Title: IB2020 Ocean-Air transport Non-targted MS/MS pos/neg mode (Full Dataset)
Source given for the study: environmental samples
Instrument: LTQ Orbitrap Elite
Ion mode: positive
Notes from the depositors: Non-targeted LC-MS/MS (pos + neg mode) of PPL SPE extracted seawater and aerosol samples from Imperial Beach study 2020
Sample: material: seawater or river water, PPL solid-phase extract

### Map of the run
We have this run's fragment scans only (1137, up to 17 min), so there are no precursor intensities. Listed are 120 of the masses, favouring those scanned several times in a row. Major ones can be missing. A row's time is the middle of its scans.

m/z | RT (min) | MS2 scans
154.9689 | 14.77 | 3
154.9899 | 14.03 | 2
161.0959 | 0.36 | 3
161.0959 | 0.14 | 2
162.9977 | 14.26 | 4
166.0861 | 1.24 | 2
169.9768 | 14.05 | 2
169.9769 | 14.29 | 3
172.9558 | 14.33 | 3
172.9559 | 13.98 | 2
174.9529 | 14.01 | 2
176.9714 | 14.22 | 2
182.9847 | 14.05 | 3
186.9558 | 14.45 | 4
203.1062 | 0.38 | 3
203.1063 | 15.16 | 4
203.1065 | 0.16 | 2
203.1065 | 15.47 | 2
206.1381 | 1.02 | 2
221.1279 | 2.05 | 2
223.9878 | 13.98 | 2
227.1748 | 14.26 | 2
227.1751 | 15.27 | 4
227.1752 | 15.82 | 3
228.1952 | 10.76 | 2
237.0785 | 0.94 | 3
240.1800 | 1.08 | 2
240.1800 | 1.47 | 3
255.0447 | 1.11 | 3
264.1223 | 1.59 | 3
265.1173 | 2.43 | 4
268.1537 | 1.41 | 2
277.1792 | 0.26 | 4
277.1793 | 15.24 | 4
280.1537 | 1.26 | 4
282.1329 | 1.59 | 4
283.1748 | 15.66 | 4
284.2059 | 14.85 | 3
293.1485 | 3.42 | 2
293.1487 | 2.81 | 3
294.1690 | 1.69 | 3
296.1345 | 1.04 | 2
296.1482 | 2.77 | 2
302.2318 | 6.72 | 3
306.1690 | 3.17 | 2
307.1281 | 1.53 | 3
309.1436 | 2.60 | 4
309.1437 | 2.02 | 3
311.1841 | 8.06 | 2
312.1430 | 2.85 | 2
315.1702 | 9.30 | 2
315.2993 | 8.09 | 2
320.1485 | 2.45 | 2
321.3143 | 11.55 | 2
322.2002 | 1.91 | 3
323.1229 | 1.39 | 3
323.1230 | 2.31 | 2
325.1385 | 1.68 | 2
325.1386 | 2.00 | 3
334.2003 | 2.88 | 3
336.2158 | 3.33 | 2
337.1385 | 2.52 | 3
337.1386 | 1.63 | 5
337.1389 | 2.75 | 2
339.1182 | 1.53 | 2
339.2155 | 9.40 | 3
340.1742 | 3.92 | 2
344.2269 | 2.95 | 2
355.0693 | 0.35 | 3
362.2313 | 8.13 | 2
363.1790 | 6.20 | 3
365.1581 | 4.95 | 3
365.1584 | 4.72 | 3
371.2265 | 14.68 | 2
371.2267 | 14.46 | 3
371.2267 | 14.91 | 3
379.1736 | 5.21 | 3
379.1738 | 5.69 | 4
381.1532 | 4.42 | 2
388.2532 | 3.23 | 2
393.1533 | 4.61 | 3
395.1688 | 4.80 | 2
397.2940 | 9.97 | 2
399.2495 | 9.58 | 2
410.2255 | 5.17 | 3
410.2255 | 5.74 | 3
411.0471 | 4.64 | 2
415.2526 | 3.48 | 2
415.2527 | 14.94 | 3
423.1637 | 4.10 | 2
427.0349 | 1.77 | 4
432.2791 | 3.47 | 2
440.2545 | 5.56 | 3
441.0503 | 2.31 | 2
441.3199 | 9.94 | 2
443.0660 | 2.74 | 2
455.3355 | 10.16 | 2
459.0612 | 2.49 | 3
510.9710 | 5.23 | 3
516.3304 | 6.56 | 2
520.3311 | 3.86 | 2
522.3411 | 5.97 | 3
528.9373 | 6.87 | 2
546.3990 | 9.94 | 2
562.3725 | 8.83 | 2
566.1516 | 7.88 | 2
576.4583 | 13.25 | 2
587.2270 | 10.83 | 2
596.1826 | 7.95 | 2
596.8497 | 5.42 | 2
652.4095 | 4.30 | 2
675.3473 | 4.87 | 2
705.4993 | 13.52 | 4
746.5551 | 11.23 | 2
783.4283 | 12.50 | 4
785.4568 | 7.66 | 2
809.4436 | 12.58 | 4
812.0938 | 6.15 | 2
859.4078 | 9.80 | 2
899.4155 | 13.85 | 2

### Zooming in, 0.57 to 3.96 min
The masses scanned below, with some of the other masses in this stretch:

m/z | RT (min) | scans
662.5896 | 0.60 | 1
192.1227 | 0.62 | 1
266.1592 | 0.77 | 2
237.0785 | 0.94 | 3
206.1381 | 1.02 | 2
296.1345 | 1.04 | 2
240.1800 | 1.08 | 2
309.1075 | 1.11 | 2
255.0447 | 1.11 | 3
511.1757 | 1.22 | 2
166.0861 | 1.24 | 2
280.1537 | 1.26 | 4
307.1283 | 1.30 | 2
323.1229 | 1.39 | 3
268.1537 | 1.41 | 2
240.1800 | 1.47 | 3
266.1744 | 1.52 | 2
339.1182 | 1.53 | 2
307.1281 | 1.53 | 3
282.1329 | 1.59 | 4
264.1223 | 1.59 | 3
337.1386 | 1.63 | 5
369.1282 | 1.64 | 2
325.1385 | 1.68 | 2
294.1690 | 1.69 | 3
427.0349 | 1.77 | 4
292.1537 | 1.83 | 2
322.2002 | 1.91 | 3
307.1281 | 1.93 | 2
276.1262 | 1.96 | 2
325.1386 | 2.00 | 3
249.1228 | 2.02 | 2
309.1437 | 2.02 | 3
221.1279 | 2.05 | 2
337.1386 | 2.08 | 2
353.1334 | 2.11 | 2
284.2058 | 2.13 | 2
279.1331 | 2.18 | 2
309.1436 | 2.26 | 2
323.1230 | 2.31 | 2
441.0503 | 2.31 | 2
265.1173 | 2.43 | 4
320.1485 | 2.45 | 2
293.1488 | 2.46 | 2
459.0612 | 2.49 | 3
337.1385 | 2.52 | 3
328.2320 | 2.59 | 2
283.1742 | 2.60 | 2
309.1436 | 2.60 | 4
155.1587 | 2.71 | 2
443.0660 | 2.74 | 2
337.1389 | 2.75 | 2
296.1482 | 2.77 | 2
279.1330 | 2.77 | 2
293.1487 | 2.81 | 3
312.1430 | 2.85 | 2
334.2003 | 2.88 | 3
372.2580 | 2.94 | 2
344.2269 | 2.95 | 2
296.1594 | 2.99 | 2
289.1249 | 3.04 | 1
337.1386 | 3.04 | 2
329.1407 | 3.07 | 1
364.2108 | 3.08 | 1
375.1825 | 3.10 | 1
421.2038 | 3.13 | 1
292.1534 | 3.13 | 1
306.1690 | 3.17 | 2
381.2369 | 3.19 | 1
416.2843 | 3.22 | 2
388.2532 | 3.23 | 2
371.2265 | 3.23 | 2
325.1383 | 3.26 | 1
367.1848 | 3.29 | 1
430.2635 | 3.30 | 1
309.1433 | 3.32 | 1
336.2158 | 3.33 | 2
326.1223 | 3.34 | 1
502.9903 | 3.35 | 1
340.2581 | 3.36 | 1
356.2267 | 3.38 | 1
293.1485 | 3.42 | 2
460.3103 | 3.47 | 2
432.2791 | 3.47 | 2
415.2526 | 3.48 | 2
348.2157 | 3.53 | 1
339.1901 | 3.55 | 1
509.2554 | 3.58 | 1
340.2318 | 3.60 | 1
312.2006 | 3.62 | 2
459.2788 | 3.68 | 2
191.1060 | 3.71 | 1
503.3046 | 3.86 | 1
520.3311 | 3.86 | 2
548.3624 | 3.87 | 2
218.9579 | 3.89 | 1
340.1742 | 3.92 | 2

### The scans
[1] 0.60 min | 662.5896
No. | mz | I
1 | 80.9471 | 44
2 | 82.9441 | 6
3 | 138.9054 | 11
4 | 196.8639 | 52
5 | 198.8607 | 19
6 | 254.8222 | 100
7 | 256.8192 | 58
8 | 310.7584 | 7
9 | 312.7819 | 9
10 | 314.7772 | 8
Likely inorganic or metal-containing ion.

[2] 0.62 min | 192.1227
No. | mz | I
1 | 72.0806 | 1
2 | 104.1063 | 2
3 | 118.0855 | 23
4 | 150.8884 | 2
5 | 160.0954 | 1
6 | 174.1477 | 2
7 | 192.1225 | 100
C8H18NO4+; most likely C8H17NO4 as [M+H]+. No structure assigned.
Fragment ions:
- 104.1063 C5H14NO+ (loss of C3H4O3)
- 118.0855 C5H12NO2+ (loss of C3H6O2)
- 160.0954 C7H14NO3+ (loss of CH4O)
- 192.1225 C8H18NO4+ precursor

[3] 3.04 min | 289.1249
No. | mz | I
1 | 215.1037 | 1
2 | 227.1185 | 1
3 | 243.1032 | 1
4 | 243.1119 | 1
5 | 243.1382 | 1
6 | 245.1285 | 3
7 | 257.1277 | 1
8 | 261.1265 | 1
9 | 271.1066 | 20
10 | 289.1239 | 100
Ion formula C11H22NaO7+; adduct and structure open. Another ion of the same compound would help confirm this.

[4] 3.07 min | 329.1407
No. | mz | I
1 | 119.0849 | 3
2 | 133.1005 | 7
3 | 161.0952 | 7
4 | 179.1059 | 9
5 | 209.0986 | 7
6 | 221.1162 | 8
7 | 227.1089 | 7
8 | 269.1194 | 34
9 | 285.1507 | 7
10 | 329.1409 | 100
Mass differences fit CO2 to 285.1507, C2H4O2 to 269.1194. Tentative formulas, best first: C16H25O5S+, score 0.83. Top candidate: [M+H]+ of C16H24O5S. Assuming C16H25O5S+: assigned ions: 285.1507 C15H25O3S+, 269.1194 C14H21O3S+, 227.1089 C12H19O2S+, 221.1162 C13H17O3+, 209.0986 C12H17OS+, 179.1059 C11H15O2+, 161.0952 C11H13O+, 133.1005 C10H13+, 119.0849 C9H11+. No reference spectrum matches.

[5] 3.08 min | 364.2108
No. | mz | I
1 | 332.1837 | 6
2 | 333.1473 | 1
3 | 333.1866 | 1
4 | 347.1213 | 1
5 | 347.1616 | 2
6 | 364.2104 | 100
Ion formula C20H30NO5+; adduct and structure open.
Fragment ions:
- 332.1837 C19H26NO4+ (loss of CH4O)
- 364.2104 C20H30NO5+ precursor

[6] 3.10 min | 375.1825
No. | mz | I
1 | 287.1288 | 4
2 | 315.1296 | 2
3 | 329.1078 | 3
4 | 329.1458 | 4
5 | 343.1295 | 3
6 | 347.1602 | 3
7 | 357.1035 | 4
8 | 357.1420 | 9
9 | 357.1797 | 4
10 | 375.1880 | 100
No formula scored well. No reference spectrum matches.

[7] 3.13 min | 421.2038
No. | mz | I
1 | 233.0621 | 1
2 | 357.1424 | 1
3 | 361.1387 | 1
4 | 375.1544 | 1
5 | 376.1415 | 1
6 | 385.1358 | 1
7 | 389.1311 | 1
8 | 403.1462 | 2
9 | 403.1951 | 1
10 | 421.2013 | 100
Best ion formula, uncertain: C17H34NaO10+. Another ion of the same compound would help confirm this.

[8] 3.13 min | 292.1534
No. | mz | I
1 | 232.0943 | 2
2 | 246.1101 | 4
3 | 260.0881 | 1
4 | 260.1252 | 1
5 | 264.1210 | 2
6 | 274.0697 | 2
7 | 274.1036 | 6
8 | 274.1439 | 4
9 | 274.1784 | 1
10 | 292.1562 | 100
Mass differences fit C2H4 to 264.1210, CH4O to 260.1252, C2H6O to 246.1101. No formula scored well. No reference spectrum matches.

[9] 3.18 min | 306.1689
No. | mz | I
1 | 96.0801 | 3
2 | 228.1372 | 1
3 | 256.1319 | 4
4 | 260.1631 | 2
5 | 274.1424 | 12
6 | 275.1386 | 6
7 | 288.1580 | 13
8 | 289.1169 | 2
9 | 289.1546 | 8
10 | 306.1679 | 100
C17H24NO4+; most likely C17H23NO4 as [M+H]+. No structure assigned.
Fragment ions:
- 96.0801 C6H10N+
- 228.1372 C15H18NO+ (loss of C2H6O3)
- 256.1319 C16H18NO2+
- 260.1631 C16H22NO2+ (loss of CH2O2)
- 274.1424 C16H20NO3+ (loss of CH4O)
- 288.1580 C17H22NO3+ (loss of H2O)
- 306.1679 C17H24NO4+ precursor
Candidates for C17H23NO4 [M+H]+, with the chance of each:
- 22% COC1CC=C2CCN3CCCC4(O)COC(=O)C=C4C23C1
- 8% COC1CC=C2CCN3CCCC4(CO)OC(=O)C=C4C23C1
- 70% none of these

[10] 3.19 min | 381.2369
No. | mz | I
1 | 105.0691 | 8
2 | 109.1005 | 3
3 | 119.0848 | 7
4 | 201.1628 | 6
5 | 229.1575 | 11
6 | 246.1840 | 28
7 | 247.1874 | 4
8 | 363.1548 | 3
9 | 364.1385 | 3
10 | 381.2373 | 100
Tentative formulas, best first: C20H33N2O5+, score 0.65. Top candidate: [M+H]+ of C20H32N2O5. Assuming C20H33N2O5+: assigned ions: 246.1840 C16H24NO+, 229.1575 C16H21O+, 201.1628 C15H21+, 119.0848 C9H11+, 109.1005 C8H13+, 105.0691 C8H9+. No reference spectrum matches.

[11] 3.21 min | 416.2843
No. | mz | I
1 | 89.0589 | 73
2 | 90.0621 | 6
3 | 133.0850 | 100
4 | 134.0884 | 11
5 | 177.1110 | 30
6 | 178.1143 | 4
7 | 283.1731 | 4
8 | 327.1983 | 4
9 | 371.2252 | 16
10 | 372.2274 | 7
C18H42NO9+; most likely C18H38O9 as [M+NH4]+. No structure assigned.
Fragment ions:
- 89.0589 C4H9O2+
- 133.0850 C6H13O3+
- 177.1110 C8H17O4+
- 327.1983 C14H31O8+ (loss of C4H11NO)
- 371.2252 C16H35O9+ (loss of C2H7N)
Candidates for C18H38O9 [M+NH4]+, with the chance of each:
- 41% 3,6,9,12,15,18,21,24-octaoxahexacosan-1-ol, CCOCCOCCOCCOCCOCCOCCOCCOCCO
- 59% none of these

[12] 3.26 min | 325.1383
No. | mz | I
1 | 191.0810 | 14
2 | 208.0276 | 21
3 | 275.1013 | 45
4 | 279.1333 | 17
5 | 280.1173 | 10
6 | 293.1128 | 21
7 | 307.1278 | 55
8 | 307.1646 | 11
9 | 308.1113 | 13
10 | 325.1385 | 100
C15H21N2O6+; most likely C15H20N2O6 as [M+H]+. No structure assigned.
Fragment ions:
- 191.0810 C10H11N2O2+
- 275.1013 C14H15N2O4+
- 280.1173 C14H18NO5+ (loss of CH3NO)
- 307.1278 C15H19N2O5+ (loss of H2O)
- 308.1113 C15H18NO6+ (loss of NH3)
- 325.1385 C15H21N2O6+ precursor

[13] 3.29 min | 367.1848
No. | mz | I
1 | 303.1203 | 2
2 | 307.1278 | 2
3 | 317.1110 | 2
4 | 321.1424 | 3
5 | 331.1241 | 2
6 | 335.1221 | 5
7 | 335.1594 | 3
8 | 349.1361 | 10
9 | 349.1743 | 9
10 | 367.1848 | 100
Best ion formula, uncertain: C21H28NaO4+.

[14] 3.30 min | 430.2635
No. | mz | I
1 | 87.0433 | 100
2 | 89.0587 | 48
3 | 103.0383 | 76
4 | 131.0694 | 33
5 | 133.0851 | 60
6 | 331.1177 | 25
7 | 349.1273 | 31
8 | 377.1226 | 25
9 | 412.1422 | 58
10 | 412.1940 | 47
C18H40NO10+; most likely C18H36O10 as [M+NH4]+. No structure assigned.

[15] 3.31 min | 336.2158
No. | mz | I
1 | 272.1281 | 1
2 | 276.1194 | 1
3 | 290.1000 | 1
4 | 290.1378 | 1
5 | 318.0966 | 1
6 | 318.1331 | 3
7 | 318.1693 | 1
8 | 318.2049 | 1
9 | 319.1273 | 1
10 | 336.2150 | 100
Reads as calcium adduct ion (CaC13H34N3O4+).

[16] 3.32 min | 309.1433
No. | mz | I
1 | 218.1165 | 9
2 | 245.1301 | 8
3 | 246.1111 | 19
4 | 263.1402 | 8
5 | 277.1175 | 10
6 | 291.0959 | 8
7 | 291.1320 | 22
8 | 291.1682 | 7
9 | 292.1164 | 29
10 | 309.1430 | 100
C15H21N2O5+; most likely C15H20N2O5 as [M+H]+. No structure assigned.
Fragment ions:
- 218.1165 C13H16NO2+ (loss of C2H5NO3)
- 246.1111 C14H16NO3+ (loss of CH5NO2)
- 277.1175 C14H17N2O4+ (loss of CH4O)
- 291.1320 C15H19N2O4+ (loss of H2O)
- 292.1164 C15H18NO5+ (loss of NH3)
- 309.1430 C15H21N2O5+ precursor
Candidates for C15H20N2O5 [M+H]+, with the chance of each:
- 12% NC(Cc1ccccc1)C(=O)NC(CCCC(=O)O)C(=O)O (in silico)
- 88% none of these

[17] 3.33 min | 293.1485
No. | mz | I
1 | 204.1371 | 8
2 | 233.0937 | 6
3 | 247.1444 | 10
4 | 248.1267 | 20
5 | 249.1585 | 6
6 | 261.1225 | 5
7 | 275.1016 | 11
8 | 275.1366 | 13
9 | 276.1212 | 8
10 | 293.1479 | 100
C15H21N2O4+; most likely C15H20N2O4 as [M+H]+. No structure assigned.
Fragment ions:
- 204.1371 C13H18NO+ (loss of C2H3NO3)
- 248.1267 C14H18NO3+ (loss of CH3NO)
- 249.1585 C14H21N2O2+ (loss of CO2)
- 261.1225 C14H17N2O3+ (loss of CH4O)
- 275.1366 C15H19N2O3+ (loss of H2O)
- 276.1212 C15H18NO4+ (loss of NH3)
- 293.1479 C15H21N2O4+ precursor
Candidates for C15H20N2O4 [M+H]+, with the chance of each:
- 10% Epiderstatin, CC1CC(C)C(O)=NC1=CC(=O)CC1CC(=O)N=C(O)C1
- 6% Bripiodionen, CC(C)C1OC(=C2C(=O)C(CC(N)=O)N=C2O)C=CC1C
- 84% none of these

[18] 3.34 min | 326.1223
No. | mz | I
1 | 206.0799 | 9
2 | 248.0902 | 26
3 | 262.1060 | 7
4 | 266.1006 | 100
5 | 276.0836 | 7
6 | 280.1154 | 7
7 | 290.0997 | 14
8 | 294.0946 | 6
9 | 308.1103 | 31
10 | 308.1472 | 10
Tentatively O=C(O)CCCC(NC(Cc1ccc(O)cc1)C(=O)O)C(=O)O or a related isomer (C15H19NO7, [M+H]+).
Fragment ions:
- 206.0799 C11H12NO3+
- 248.0902 C13H14NO4+ (loss of C2H6O3)
- 262.1060 C14H16NO4+ (loss of CH2O2 + H2O)
- 266.1006 C13H16NO5+ (loss of C2H4O2)
- 280.1154 C14H18NO5+ (loss of CH2O2)
- 290.0997 C15H16NO5+ (loss of 2 H2O)
- 294.0946 C14H16NO6+ (loss of CH4O)
- 308.1103 C15H18NO6+ (loss of H2O)
Candidates for C15H19NO7 [M+H]+, with the chance of each:
- 27% O=C(O)CCCC(NC(Cc1ccc(O)cc1)C(=O)O)C(=O)O
- 18% CC(=O)OC(C)C(NC(Cc1ccc(O)cc1)C(=O)O)C(=O)O
- 55% none of these

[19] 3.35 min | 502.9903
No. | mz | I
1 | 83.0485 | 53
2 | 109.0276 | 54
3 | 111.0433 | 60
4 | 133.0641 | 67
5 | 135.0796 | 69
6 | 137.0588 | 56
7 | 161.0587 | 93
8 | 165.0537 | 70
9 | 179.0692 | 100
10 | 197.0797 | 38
Small ions: 135.0796 C9H11O+, 111.0433 C6H7O2+, 109.0276 C6H5O2+, 83.0485 C5H7O+. No formula scored well. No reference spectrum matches.

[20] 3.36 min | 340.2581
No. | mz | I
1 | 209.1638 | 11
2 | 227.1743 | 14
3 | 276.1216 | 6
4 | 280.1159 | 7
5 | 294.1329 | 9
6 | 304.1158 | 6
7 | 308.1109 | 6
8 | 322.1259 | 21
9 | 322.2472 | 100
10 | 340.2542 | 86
Mass differences fit H2O to 322.2472. Tentative formulas, best first: C18H34N3O3+, score 0.84. Top candidate: [M+H]+ of C18H33N3O3. Assuming C18H34N3O3+: peaks explained: 322.2472 C18H32N3O2+, 227.1743 C12H23N2O2+, 209.1638 C12H21N2O+. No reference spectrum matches.

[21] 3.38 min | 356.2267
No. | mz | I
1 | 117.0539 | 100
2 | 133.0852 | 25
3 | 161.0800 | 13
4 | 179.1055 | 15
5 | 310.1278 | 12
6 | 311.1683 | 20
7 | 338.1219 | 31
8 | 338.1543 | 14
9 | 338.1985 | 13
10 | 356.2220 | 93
Mass differences fit C2H7N to 311.1683. Small ions: 133.0852 C6H13O3+, 117.0539 C5H9O3+. Possible markers: 133.0852 (polyethylene glycol unit). No formula scored well. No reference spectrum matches.

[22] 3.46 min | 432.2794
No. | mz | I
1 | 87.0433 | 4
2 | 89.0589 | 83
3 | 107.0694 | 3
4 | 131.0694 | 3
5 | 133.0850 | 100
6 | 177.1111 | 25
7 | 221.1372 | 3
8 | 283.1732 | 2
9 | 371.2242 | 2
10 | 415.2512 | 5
Likely Nonaethylene glycol, OCCOCCOCCOCCOCCOCCOCCOCCOCCO (C18H38O10, [M+NH4]+).
Fragment ions:
- 87.0433 C4H7O2+
- 89.0589 C4H9O2+ (*CCOCCO)
- 133.0850 C6H13O3+ (*CCOCCOCCO)
- 177.1111 C8H17O4+ (*CCOCCOCCOCCO)
- 415.2512 C18H39O10+ (loss of NH3)
Candidates for C18H38O10 [M+NH4]+, with the chance of each:
- 88% Nonaethylene glycol, OCCOCCOCCOCCOCCOCCOCCOCCOCCO
- 12% none of these

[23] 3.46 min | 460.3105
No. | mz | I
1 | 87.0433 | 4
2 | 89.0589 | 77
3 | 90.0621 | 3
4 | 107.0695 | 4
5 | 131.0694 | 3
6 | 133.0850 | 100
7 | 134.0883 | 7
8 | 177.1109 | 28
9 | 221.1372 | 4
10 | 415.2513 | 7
[M+NH4]+ of C20H42O10; best candidate, uncertain: PEG-10EO, CCOCCOCCOCCOCCOCCOCCOCCOCCOCCO.
Fragment ions:
- 89.0589 C4H9O2+
- 133.0850 C6H13O3+
- 177.1109 C8H17O4+
- 415.2513 C18H39O10+ (loss of C2H7N)
Candidates for C20H42O10 [M+NH4]+, with the chance of each:
- 55% PEG-10EO, CCOCCOCCOCCOCCOCCOCCOCCOCCOCCO
- 45% none of these

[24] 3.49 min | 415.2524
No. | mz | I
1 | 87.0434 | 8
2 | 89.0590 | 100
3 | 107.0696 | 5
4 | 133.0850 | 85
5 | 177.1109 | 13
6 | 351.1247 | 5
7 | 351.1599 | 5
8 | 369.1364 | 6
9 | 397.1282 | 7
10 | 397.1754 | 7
Elutes with scan 22, and the two masses fit one molecule, C18H38O10, as [M+NH4]+ there and [M+H]+ here. Likely Nonaethylene glycol, OCCOCCOCCOCCOCCOCCOCCOCCOCCO (C18H38O10, [M+H]+). This scan alone may not settle the call.
Fragment ions:
- 87.0434 C4H7O2+
- 89.0590 C4H9O2+ (*CCOCCO)
- 107.0696 C4H11O3+ (*OCCOCCO)
- 133.0850 C6H13O3+ (*CCOCCOCCO)
- 177.1109 C8H17O4+ (*CCOCCOCCOCCO)
Candidates for C18H38O10 [M+H]+, with the chance of each:
- 90% Nonaethylene glycol, OCCOCCOCCOCCOCCOCCOCCOCCOCCO
- 10% none of these

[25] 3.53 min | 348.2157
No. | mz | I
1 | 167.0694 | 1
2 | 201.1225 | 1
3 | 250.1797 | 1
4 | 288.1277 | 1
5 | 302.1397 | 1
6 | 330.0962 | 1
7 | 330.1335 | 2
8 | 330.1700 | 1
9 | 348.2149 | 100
Ion formula C20H30NO4+; adduct and structure open. This scan alone may not settle the call.

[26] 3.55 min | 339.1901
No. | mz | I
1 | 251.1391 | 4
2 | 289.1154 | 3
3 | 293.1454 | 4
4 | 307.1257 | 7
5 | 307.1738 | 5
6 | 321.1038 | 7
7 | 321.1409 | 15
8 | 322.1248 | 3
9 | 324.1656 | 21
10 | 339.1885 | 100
No formula scored well. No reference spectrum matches.

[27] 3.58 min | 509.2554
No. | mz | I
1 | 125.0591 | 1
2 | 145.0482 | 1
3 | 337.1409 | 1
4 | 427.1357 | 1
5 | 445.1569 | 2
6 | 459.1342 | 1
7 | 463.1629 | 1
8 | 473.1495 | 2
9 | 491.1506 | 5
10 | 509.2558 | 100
Best ion formula, uncertain: C21H42NaO12+. Another ion of the same compound would help confirm this.

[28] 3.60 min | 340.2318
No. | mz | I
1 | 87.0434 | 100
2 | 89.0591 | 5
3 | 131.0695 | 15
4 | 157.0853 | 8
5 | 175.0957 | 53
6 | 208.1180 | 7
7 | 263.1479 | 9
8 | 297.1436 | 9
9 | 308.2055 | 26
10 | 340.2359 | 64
Mass differences fit CH4O to 308.2055. Tentative formulas, best first: C15H34NO7+, score 0.54. Assuming C15H34NO7+: assigned product ions: 308.2055 C14H30NO6+, 263.1479 C12H23O6+, 175.0957 C8H15O4+, 157.0853 C8H13O3+, 131.0695 C6H11O3+, 89.0591 C4H9O2+, 87.0434 C4H7O2+. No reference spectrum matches.

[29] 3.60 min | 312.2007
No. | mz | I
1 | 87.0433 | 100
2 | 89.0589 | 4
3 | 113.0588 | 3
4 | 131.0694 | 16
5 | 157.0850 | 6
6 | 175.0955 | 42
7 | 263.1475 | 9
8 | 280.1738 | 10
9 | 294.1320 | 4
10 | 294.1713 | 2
C13H30NO7+; most likely C13H26O7 as [M+NH4]+. No structure assigned.
Fragment ions:
- 87.0433 C4H7O2+
- 89.0589 C4H9O2+
- 131.0694 C6H11O3+
- 157.0850 C8H13O3+
- 263.1475 C12H23O6+
- 280.1738 C12H26NO6+ (loss of CH4O)
Candidates for C13H26O7 [M+NH4]+, with the chance of each:
- 18% COCCOCCOCCOCCOCCOC(C)=O
- 7% 2-methoxy-1,4,7,10,13,16-hexaoxacyclooctadecane, COC1COCCOCCOCCOCCOCCO1
- 3% COCCOCCOCCOCCOCCOCC=O
- 72% none of these

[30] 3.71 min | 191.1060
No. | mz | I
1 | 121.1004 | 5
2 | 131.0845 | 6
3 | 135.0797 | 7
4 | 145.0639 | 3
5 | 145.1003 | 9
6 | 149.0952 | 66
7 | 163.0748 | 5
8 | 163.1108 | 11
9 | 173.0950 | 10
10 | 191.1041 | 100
Ion formula C12H15O2+; adduct and structure open. Possibly formed in the source.
Fragment ions:
- 121.1004 C9H13+ (loss of C3H2O2)
- 131.0845 C10H11+ (loss of C2H4O2)
- 135.0797 C9H11O+ (loss of C3H4O)
- 145.1003 C11H13+ (loss of CH2O2)
- 149.0952 C10H13O+ (loss of C2H2O)
- 163.0748 C10H11O2+ (loss of C2H4)
- 163.1108 C11H15O+ (loss of CO)
- 173.0950 C12H13O+ (loss of H2O)
- 191.1041 C12H15O2+ precursor

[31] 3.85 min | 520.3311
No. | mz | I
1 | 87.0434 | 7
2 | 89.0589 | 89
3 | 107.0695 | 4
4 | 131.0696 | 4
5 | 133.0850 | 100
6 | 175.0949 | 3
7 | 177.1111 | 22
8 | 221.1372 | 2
Putatively undecaethylene glycol (C22H46O12, [M+NH4]+): OCCOCCOCCOCCOCCOCCOCCOCCOCCOCCOCCO No standard was run, so an isomer is possible.
Fragment ions:
- 87.0434 C4H7O2+
- 89.0589 C4H9O2+ (*CCOCCO)
- 131.0696 C6H11O3+
- 133.0850 C6H13O3+ (*CCOCCOCCO)
- 175.0949 C8H15O4+
- 177.1111 C8H17O4+ (*CCOCCOCCOCCO)
- 221.1372 C10H21O5+ (*CCOCCOCCOCCOCCO)

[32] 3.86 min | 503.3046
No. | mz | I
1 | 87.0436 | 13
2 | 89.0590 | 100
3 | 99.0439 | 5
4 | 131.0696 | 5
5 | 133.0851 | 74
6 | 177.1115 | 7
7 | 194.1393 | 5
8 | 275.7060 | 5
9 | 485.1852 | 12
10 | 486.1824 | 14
Elutes with scan 31, and together they fit one molecule, C22H46O12, as [M+NH4]+ there and [M+H]+ here. Likely undecaethylene glycol, OCCOCCOCCOCCOCCOCCOCCOCCOCCOCCOCCO (C22H46O12, [M+H]+). This scan alone may not settle the call.
Fragment ions:
- 87.0436 C4H7O2+
- 89.0590 C4H9O2+ (*CCOCCO)
- 99.0439 C5H7O2+
- 131.0696 C6H11O3+
- 133.0851 C6H13O3+ (*CCOCCOCCO)
- 177.1115 C8H17O4+ (*CCOCCOCCOCCO)
Candidates for C22H46O12 [M+H]+, with the chance of each:
- 78% undecaethylene glycol, OCCOCCOCCOCCOCCOCCOCCOCCOCCOCCOCCO
- 22% none of these

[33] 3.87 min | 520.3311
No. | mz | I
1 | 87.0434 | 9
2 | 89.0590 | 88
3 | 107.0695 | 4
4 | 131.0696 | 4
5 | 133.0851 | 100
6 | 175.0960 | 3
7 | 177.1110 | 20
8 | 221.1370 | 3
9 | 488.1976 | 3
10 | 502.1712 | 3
[M+NH4]+ of undecaethylene glycol (C22H46O12); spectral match. OCCOCCOCCOCCOCCOCCOCCOCCOCCOCCOCCO Isomers are not excluded.
Fragment ions:
- 87.0434 C4H7O2+
- 89.0590 C4H9O2+ (*CCOCCO)
- 131.0696 C6H11O3+
- 133.0851 C6H13O3+ (*CCOCCOCCO)
- 175.0960 C8H15O4+
- 177.1110 C8H17O4+ (*CCOCCOCCOCCO)
- 221.1370 C10H21O5+ (*CCOCCOCCOCCOCCO)

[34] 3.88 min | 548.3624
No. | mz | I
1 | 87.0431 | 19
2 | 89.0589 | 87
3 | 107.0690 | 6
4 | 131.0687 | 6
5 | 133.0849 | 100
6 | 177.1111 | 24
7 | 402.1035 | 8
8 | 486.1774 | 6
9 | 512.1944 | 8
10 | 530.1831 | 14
C24H54NO12+; most likely C24H50O12 as [M+NH4]+. No structure assigned.
Fragment ions:
- 87.0431 C4H7O2+
- 89.0589 C4H9O2+
- 107.0690 C4H11O3+
- 131.0687 C6H11O3+
- 133.0849 C6H13O3+
- 177.1111 C8H17O4+
Candidates for C24H50O12 [M+NH4]+, with the chance of each:
- 13% CCOCCOCCOCCOCCOCCOCCOCCOCCOCCOCCOCCO (in silico)
- 87% none of these

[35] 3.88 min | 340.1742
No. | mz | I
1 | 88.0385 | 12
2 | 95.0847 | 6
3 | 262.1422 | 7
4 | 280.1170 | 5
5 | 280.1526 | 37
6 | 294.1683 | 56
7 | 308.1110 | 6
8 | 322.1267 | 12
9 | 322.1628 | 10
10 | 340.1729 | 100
C17H26NO6+; most likely C17H25NO6 as [M+H]+. No structure assigned.
Fragment ions:
- 88.0385 C3H6NO2+
- 95.0847 C7H11+
- 262.1422 C15H20NO3+ (loss of C2H6O3)
- 280.1170 C14H18NO5+ (loss of C3H8O)
- 280.1526 C15H22NO4+ (loss of C2H4O2)
- 294.1683 C16H24NO4+ (loss of CH2O2)
- 322.1628 C17H24NO5+ (loss of H2O)
- 340.1729 C17H26NO6+ precursor

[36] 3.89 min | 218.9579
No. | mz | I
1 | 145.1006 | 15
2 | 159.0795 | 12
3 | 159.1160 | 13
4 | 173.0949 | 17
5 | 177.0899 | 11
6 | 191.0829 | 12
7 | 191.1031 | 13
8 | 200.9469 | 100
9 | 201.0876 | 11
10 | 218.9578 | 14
Mass differences fit H2O to 200.9469. No formula scored well. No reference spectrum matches.

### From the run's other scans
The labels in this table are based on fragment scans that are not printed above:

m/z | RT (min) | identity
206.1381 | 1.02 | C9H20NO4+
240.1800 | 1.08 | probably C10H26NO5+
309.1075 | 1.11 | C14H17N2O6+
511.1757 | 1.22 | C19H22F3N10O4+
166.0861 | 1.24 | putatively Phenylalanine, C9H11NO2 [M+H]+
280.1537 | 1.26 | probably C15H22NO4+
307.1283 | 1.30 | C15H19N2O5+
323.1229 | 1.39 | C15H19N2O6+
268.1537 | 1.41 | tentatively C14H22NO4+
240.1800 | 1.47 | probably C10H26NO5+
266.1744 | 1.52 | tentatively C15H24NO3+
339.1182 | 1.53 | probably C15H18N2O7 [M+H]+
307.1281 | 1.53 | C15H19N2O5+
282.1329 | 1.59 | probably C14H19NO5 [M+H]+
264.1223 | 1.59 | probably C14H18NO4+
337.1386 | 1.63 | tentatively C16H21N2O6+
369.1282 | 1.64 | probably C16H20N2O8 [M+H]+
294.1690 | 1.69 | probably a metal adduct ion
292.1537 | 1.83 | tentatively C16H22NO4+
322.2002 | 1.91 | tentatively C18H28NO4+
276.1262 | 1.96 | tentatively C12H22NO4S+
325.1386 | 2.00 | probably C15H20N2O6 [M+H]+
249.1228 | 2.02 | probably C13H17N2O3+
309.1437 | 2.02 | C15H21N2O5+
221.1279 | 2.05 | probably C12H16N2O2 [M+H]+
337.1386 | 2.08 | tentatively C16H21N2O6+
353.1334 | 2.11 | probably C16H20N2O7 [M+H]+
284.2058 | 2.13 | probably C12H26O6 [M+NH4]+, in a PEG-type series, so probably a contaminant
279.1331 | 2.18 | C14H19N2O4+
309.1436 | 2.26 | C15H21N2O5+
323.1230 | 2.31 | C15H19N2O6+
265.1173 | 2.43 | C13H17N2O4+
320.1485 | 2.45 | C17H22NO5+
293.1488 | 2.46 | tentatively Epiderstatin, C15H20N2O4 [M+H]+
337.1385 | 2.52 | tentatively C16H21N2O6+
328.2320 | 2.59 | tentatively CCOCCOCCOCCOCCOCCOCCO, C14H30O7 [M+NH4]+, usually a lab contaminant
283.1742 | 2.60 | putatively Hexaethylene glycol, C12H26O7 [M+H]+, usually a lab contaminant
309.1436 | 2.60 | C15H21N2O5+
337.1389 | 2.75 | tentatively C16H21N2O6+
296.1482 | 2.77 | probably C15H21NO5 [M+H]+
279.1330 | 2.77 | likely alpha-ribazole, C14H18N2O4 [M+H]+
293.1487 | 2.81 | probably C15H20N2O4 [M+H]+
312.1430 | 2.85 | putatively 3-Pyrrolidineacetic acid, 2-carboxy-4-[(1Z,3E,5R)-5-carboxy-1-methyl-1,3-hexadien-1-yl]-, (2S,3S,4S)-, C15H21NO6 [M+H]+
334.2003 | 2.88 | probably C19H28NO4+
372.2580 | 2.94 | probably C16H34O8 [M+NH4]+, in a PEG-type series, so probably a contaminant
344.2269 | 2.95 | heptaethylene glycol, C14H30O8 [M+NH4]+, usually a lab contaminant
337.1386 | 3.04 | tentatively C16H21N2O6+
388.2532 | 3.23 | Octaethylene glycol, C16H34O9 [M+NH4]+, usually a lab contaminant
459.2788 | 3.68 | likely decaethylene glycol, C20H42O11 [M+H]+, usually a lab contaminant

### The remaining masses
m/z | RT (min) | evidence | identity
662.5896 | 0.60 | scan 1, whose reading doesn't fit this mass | unassigned
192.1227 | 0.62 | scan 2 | probably C8H17NO4 [M+H]+
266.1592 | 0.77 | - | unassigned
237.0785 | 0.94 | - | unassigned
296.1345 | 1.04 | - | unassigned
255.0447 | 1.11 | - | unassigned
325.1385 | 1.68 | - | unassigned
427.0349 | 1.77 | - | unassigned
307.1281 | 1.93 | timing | probably [M+H-H2O]+ of the molecule that gives 325.1386 (C15H20N2O6)
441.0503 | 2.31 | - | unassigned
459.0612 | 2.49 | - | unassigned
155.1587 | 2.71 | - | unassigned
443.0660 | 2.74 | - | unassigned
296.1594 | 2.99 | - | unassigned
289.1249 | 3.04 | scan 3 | probably C11H22NaO7+
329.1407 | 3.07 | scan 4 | unassigned
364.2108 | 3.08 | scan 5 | C20H30NO5+
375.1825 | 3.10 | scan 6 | unassigned
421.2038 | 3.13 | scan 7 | tentatively C17H34NaO10+
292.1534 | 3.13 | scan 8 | unassigned
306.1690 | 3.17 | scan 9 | probably C17H23NO4 [M+H]+
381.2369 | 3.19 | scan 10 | unassigned
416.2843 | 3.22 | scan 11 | probably C18H38O9 [M+NH4]+, in a PEG-type series, so probably a contaminant
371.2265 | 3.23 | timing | probably [M+H]+ of the molecule that gives 388.2532 (Octaethylene glycol), usually a lab contaminant
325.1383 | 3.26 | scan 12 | probably C15H20N2O6 [M+H]+
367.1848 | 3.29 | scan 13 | tentatively C21H28NaO4+
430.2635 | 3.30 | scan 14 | probably C18H36O10 [M+NH4]+
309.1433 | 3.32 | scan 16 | probably C15H20N2O5 [M+H]+
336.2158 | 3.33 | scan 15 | probably a calcium adduct ion
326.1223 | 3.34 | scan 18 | tentatively O=C(O)CCCC(NC(Cc1ccc(O)cc1)C(=O)O)C(=O)O or an isomer, C15H19NO7 [M+H]+
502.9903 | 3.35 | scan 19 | unassigned
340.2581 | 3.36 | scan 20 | unassigned
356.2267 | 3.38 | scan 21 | unassigned
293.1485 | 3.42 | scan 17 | probably C15H20N2O4 [M+H]+
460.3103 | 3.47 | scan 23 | tentatively PEG-10EO, C20H42O10 [M+NH4]+, usually a lab contaminant
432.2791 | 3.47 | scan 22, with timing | probably [M+NH4]+ of the molecule that gives 415.2526 (likely Nonaethylene glycol), usually a lab contaminant
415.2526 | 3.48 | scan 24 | likely Nonaethylene glycol, C18H38O10 [M+H]+, usually a lab contaminant
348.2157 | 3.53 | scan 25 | probably C20H30NO4+
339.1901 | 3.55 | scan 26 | unassigned
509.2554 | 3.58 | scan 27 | tentatively C21H42NaO12+
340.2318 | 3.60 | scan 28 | unassigned
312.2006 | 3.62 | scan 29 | probably C13H26O7 [M+NH4]+
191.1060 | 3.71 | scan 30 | C12H15O2+
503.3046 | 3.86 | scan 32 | likely undecaethylene glycol, C22H46O12 [M+H]+, usually a lab contaminant
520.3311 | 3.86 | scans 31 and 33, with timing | probably [M+NH4]+ of the molecule that gives 503.3046 (likely undecaethylene glycol), usually a lab contaminant
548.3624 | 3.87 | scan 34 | probably C24H50O12 [M+NH4]+, in a PEG-type series, so probably a contaminant
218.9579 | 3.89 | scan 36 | unassigned
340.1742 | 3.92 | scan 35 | probably C17H25NO6 [M+H]+

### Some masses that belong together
- At 2.00 min, 2 masses probably come from one molecule, C15H20N2O6: 325.1386 [M+H]+ and 307.1281 [M+H-H2O]+.
- At 3.23 min, 2 masses probably come from one molecule, Octaethylene glycol (C16H34O9), usually a lab contaminant: 388.2532 [M+NH4]+ and 371.2265 [M+H]+.
- At 3.48 min, 2 masses probably come from one molecule, likely Nonaethylene glycol (C18H38O10), usually a lab contaminant: 415.2526 [M+H]+ and 432.2791 [M+NH4]+.
- At 3.86 min, 2 masses probably come from one molecule, likely undecaethylene glycol (C22H46O12), usually a lab contaminant: 503.3046 [M+H]+ and 520.3311 [M+NH4]+.